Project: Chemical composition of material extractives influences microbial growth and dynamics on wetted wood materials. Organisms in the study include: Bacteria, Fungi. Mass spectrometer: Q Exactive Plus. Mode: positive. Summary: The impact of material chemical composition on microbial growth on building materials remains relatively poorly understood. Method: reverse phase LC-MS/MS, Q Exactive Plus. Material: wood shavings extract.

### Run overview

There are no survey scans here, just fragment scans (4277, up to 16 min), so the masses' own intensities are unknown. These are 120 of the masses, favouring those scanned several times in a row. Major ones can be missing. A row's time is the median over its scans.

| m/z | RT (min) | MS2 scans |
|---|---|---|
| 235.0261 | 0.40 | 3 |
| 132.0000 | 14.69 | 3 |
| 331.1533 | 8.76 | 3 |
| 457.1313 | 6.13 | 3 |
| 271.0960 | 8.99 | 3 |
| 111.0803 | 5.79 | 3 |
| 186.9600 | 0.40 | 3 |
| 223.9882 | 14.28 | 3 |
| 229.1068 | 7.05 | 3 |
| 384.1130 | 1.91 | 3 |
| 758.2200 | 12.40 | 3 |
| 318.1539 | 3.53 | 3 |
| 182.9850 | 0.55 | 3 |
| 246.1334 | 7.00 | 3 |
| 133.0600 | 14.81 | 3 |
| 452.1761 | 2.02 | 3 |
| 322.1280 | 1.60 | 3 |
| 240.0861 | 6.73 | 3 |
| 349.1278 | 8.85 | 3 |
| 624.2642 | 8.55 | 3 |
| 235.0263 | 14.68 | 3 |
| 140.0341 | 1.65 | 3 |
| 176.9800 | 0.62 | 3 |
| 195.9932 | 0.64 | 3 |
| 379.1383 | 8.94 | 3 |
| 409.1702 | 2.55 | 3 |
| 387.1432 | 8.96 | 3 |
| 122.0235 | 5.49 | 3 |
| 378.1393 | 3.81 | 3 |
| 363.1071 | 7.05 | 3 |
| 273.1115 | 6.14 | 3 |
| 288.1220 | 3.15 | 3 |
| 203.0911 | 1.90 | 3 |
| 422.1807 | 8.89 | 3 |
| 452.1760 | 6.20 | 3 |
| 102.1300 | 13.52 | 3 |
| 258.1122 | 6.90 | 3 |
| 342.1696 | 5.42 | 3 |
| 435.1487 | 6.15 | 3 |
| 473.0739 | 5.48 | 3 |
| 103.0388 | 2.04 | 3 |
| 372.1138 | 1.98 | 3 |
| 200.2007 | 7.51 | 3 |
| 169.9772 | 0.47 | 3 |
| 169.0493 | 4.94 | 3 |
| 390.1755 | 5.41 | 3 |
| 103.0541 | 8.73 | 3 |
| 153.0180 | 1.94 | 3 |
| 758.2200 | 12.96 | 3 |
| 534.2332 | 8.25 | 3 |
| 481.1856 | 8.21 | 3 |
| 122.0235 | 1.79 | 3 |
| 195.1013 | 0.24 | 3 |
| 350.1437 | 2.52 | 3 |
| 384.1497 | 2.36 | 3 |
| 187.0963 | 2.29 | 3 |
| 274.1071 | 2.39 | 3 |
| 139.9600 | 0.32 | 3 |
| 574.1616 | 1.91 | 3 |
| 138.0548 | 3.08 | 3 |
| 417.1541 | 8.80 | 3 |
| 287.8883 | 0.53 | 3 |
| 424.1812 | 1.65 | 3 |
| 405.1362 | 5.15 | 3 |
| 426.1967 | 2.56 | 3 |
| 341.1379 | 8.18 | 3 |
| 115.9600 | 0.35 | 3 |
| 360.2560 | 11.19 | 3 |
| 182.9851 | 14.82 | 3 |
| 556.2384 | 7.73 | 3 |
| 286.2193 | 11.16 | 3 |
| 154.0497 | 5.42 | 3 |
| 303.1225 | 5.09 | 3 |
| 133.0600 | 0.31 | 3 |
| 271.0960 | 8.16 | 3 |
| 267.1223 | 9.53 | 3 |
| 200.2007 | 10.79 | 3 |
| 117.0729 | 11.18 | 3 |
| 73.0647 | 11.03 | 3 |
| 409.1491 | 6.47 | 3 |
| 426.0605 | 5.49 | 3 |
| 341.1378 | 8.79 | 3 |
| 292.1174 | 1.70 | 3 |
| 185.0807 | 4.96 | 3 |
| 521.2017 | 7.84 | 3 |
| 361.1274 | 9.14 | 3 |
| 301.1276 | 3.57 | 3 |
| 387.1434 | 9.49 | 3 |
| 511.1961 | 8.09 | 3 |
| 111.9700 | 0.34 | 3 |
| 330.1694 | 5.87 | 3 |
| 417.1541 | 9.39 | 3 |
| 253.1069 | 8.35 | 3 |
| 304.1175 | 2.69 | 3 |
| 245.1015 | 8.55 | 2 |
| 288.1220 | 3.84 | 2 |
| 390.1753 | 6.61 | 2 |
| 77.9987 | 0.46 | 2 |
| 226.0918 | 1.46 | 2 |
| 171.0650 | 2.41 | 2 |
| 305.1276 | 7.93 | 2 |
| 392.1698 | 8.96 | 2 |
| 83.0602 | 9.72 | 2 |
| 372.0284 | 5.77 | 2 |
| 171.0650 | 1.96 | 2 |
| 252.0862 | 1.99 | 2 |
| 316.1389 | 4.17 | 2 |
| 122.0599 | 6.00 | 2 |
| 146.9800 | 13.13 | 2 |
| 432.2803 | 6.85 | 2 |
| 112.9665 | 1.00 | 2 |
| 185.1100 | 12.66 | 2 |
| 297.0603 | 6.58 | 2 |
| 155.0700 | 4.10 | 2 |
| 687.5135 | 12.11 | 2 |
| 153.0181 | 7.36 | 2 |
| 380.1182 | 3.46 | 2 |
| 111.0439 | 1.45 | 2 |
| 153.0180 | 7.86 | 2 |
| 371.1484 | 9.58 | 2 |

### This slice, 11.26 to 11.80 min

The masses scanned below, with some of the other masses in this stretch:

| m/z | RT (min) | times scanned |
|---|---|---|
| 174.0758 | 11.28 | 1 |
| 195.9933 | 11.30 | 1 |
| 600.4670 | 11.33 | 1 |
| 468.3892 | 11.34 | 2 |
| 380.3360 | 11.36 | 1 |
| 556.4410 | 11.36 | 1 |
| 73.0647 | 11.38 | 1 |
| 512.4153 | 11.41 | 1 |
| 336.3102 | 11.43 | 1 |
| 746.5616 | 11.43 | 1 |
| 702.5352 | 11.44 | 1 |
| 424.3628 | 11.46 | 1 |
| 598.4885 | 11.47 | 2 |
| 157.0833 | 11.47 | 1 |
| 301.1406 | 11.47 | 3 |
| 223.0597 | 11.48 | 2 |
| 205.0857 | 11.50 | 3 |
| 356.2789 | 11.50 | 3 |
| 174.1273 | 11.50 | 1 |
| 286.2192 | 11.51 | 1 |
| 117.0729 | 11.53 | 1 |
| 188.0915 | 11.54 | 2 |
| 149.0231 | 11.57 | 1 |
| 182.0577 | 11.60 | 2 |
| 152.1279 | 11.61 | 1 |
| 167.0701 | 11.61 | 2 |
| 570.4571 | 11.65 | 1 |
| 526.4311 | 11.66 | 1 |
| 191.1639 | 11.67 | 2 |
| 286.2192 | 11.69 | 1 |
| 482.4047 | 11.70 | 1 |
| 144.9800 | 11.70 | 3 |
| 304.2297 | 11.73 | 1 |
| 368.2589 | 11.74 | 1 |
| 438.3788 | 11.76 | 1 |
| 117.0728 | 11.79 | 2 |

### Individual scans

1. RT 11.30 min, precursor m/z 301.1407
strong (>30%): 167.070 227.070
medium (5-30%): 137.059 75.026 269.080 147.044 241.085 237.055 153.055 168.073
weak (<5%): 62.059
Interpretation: Ion formula probably C16H22NaO4+. (p = 0.68)

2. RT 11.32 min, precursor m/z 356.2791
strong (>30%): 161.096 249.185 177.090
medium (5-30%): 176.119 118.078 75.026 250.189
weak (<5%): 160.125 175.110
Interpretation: [M+NH4]+ of C20H34O4; best candidate, uncertain: 1,4-bis(2-tert-butylperoxypropan-2-yl)benzene, CC(C)(C)OOC(C)(C)c1ccc(C(C)(C)OOC(C)(C)C)cc1. (p = 0.57).
Candidates for C20H34O4 [M+NH4]+, with the chance of each:
- 1,4-bis(2-tert-butylperoxypropan-2-yl)benzene, CC(C)(C)OOC(C)(C)c1ccc(C(C)(C)OOC(C)(C)C)cc1: 57%
- something else: 43%

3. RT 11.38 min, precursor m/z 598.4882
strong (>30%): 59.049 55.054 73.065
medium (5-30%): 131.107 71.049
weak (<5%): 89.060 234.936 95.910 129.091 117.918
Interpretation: Low-mass fragments fit 131.107 C7H15O2+, 73.065 C4H9O+, 71.049 C4H7O+, 59.049 C3H7O+, 55.054 C4H7+. No confident formula. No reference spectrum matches.

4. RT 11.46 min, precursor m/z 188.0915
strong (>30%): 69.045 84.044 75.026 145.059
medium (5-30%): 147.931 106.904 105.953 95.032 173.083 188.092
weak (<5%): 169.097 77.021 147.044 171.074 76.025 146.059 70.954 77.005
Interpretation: Low-mass fragments fit 84.044 C4H6NO+, 69.045 C3H5N2+. Commonly read as 84.044 (glutamate or glutamine fragment), though other structures fit. No confident formula. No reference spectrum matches.

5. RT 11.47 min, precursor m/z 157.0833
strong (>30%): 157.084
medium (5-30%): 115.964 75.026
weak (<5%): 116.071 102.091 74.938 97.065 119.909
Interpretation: Low-mass fragments fit 116.071 C5H10NO2+. No confident formula. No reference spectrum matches.

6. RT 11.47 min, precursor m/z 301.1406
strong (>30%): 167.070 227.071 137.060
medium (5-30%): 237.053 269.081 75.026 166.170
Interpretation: Ion formula probably C16H22NaO4+. (p = 0.68)

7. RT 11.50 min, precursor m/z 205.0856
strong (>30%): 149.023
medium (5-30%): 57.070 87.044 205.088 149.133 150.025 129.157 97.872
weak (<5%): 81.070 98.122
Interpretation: Neutral losses: C4H8 to 149.023. [M+H-H2O]+ of C12H14O4; best candidate, uncertain: Monobutyl phthalate, CCCCOC(=O)c1ccccc1C(=O)O. (p = 0.65).
Candidates for C12H14O4 [M+H-H2O]+, with the chance of each:
- Monobutyl phthalate, CCCCOC(=O)c1ccccc1C(=O)O: 65%
- something else: 35%

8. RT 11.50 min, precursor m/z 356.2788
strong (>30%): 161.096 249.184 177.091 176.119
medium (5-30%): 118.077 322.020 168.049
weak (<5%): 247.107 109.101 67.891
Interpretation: [M+NH4]+ of C20H34O4; best candidate, uncertain: 1,4-bis(2-tert-butylperoxypropan-2-yl)benzene, CC(C)(C)OOC(C)(C)c1ccc(C(C)(C)OOC(C)(C)C)cc1. (p = 0.56).
Candidates for C20H34O4 [M+NH4]+, with the chance of each:
- 1,4-bis(2-tert-butylperoxypropan-2-yl)benzene, CC(C)(C)OOC(C)(C)c1ccc(C(C)(C)OOC(C)(C)C)cc1: 56%
- something else: 44%

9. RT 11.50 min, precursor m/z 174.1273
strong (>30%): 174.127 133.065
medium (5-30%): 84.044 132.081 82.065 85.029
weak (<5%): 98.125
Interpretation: Neutral losses: C3H6 to 132.081. Ion formula probably C12H16N+.

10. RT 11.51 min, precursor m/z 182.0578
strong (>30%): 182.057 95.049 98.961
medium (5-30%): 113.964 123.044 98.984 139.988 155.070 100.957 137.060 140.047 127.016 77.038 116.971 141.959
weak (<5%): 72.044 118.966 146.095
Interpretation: Reads as inorganic or metal-containing ion. A better scan would help confirm this. (p = 0.78)

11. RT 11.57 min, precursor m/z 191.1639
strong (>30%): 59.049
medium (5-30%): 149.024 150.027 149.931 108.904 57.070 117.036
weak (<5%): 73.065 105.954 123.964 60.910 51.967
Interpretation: Likely formula C10H22O3 ([M+H]+, ion C10H23O3+). (p = 0.96). Likely class: Organooxygen compounds.
Candidates for C10H22O3 [M+H]+, with the chance of each:
- 1-(1-butoxypropan-2-yloxy)propan-2-ol, CCCCOCC(C)OCC(C)O: 17%
- 3-(3-butoxypropoxy)propan-1-ol, CCCCOCCCOCCCO (in silico): 3%
- something else: 80%

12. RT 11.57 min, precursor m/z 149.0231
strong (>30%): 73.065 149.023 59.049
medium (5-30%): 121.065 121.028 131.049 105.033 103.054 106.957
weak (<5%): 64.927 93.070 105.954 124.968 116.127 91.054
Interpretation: Neutral losses: CO to 121.028, CO2 to 105.033. Composition C8H5O3+; not identified further. A better scan would help confirm this. Some main peaks are unassigned, so the spectrum may be mixed.

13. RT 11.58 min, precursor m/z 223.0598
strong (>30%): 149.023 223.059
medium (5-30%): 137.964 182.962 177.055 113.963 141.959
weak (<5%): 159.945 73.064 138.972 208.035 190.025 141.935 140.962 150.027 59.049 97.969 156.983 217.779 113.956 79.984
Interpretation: Likely formula C11H10O5 ([M+H]+, ion C11H11O5+). A better scan would help confirm this. (p = 0.91)

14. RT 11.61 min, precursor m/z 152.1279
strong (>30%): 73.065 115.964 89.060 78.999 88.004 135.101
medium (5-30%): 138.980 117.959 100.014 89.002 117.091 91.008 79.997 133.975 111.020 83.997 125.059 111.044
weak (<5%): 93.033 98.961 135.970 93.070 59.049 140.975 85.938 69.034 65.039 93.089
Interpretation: Neutral losses: NH3 to 135.101, H2O + NH3 to 117.091. [M+NH4]+ of C6H14O3; best candidate, uncertain: 2-(2-Ethoxyethoxy)ethanol, CCOCCOCCO. Some main peaks are unassigned, so the spectrum may be mixed.

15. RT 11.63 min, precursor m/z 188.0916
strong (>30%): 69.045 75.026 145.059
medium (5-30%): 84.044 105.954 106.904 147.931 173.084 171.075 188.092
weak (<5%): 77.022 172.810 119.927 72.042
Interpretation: Low-mass fragments fit 84.044 C4H6NO+, 69.045 C3H5N2+. Commonly read as 84.044 (glutamate or glutamine fragment), though other structures fit. No confident formula. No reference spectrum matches.

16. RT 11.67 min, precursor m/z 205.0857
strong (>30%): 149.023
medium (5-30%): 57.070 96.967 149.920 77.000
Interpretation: Neutral losses: C4H8 to 149.023. Composition C12H13O3+; not identified further. (p = 1.00)

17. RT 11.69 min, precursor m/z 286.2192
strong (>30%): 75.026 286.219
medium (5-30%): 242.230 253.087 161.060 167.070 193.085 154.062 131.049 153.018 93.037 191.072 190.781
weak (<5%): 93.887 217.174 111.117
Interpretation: Neutral losses: CO2 to 242.230. Tentative formulas, best first: C16H32NOS+ 0.33. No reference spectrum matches.

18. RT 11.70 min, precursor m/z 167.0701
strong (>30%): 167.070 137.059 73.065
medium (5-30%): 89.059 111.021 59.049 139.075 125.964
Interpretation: Neutral losses: CO to 139.075, CH2O to 137.059. Composition C9H11O3+; not identified further.

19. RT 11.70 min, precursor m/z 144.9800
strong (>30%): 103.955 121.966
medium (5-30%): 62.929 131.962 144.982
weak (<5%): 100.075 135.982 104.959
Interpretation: Reads as inorganic or metal-containing ion. (p = 0.80)

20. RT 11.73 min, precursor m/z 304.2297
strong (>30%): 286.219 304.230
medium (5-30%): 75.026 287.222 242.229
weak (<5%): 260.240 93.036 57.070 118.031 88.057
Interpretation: Neutral losses: H2O to 286.219. Tentative formulas, best first: C16H34NO2S+ 0.75. The first would be C16H33NO2S as [M+H]+. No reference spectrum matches.

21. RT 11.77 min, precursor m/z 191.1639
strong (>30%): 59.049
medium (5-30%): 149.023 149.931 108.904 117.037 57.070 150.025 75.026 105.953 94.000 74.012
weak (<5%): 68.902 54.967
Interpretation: Likely formula C10H22O3 ([M+H]+, ion C10H23O3+). (p = 0.76). Likely class: Organooxygen compounds. A better scan would help confirm this.
Candidates for C10H22O3 [M+H]+, with the chance of each:
- 1-(1-butoxypropan-2-yloxy)propan-2-ol, CCCCOCC(C)OCC(C)O: 17%
- 2-(2-butoxypropoxy)propan-1-ol, CCCCOC(C)COC(C)CO: 3%
- something else: 80%

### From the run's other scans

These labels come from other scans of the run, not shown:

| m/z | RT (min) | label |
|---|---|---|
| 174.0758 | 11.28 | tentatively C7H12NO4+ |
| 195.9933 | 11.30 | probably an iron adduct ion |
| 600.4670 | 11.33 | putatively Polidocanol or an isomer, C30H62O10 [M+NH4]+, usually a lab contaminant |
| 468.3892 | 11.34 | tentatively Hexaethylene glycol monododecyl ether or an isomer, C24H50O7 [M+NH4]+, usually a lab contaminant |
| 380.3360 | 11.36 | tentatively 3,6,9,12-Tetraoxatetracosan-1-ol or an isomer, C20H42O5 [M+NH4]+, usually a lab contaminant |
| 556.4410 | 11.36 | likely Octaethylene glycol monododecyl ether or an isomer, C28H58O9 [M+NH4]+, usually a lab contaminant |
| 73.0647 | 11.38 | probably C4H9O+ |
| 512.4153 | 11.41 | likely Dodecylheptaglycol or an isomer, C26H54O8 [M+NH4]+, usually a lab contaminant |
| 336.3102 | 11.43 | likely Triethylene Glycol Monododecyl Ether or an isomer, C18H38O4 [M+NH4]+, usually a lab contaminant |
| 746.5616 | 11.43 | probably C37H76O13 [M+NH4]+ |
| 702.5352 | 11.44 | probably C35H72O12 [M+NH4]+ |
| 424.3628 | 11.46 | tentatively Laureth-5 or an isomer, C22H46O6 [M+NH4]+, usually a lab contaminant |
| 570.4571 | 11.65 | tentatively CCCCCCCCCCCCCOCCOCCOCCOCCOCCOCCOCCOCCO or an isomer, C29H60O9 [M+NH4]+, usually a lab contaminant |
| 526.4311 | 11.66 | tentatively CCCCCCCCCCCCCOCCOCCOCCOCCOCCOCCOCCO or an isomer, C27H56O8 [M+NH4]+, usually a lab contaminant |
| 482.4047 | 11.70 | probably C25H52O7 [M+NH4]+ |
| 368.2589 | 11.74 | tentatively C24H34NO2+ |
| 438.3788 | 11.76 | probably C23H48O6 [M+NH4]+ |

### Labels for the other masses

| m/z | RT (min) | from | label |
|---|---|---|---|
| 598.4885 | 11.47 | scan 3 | not assigned |
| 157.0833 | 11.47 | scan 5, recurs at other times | not assigned (perhaps background, or a peak's tail) |
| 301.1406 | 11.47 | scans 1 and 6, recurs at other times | tentatively C16H22NaO4+ (perhaps background, or a peak's tail) |
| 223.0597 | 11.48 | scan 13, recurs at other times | probably C11H10O5 [M+H]+ (perhaps background, or a peak's tail) |
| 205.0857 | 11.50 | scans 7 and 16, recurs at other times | tentatively Monobutyl phthalate, C12H14O4 [M+H-H2O]+, usually a lab contaminant (perhaps background, or a peak's tail) |
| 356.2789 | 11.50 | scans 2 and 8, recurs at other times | tentatively 1,4-bis(2-tert-butylperoxypropan-2-yl)benzene, C20H34O4 [M+NH4]+, usually a lab contaminant (perhaps background, or a peak's tail) |
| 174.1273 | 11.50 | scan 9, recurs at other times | tentatively C12H16N+ (perhaps background, or a peak's tail) |
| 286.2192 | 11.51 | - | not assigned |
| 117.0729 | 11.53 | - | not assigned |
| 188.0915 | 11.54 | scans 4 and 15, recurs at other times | not assigned (perhaps background, or a peak's tail) |
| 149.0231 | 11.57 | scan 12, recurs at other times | probably C8H5O3+ (the spectrum may be mixed) (perhaps background, or a peak's tail) |
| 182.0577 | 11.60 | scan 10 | probably an inorganic or metal-containing ion |
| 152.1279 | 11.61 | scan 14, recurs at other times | tentatively 2-(2-Ethoxyethoxy)ethanol, C6H14O3 [M+NH4]+ (the spectrum may be mixed), usually a lab contaminant (perhaps background, or a peak's tail) |
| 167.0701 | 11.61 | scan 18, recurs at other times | probably C9H11O3+ (perhaps background, or a peak's tail) |
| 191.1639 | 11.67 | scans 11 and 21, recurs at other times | probably C10H22O3 [M+H]+ (perhaps background, or a peak's tail) |
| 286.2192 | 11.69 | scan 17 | not assigned |
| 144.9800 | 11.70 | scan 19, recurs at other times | probably an inorganic or metal-containing ion (perhaps background, or a peak's tail) |
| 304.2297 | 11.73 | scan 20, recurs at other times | not assigned (perhaps background, or a peak's tail) |
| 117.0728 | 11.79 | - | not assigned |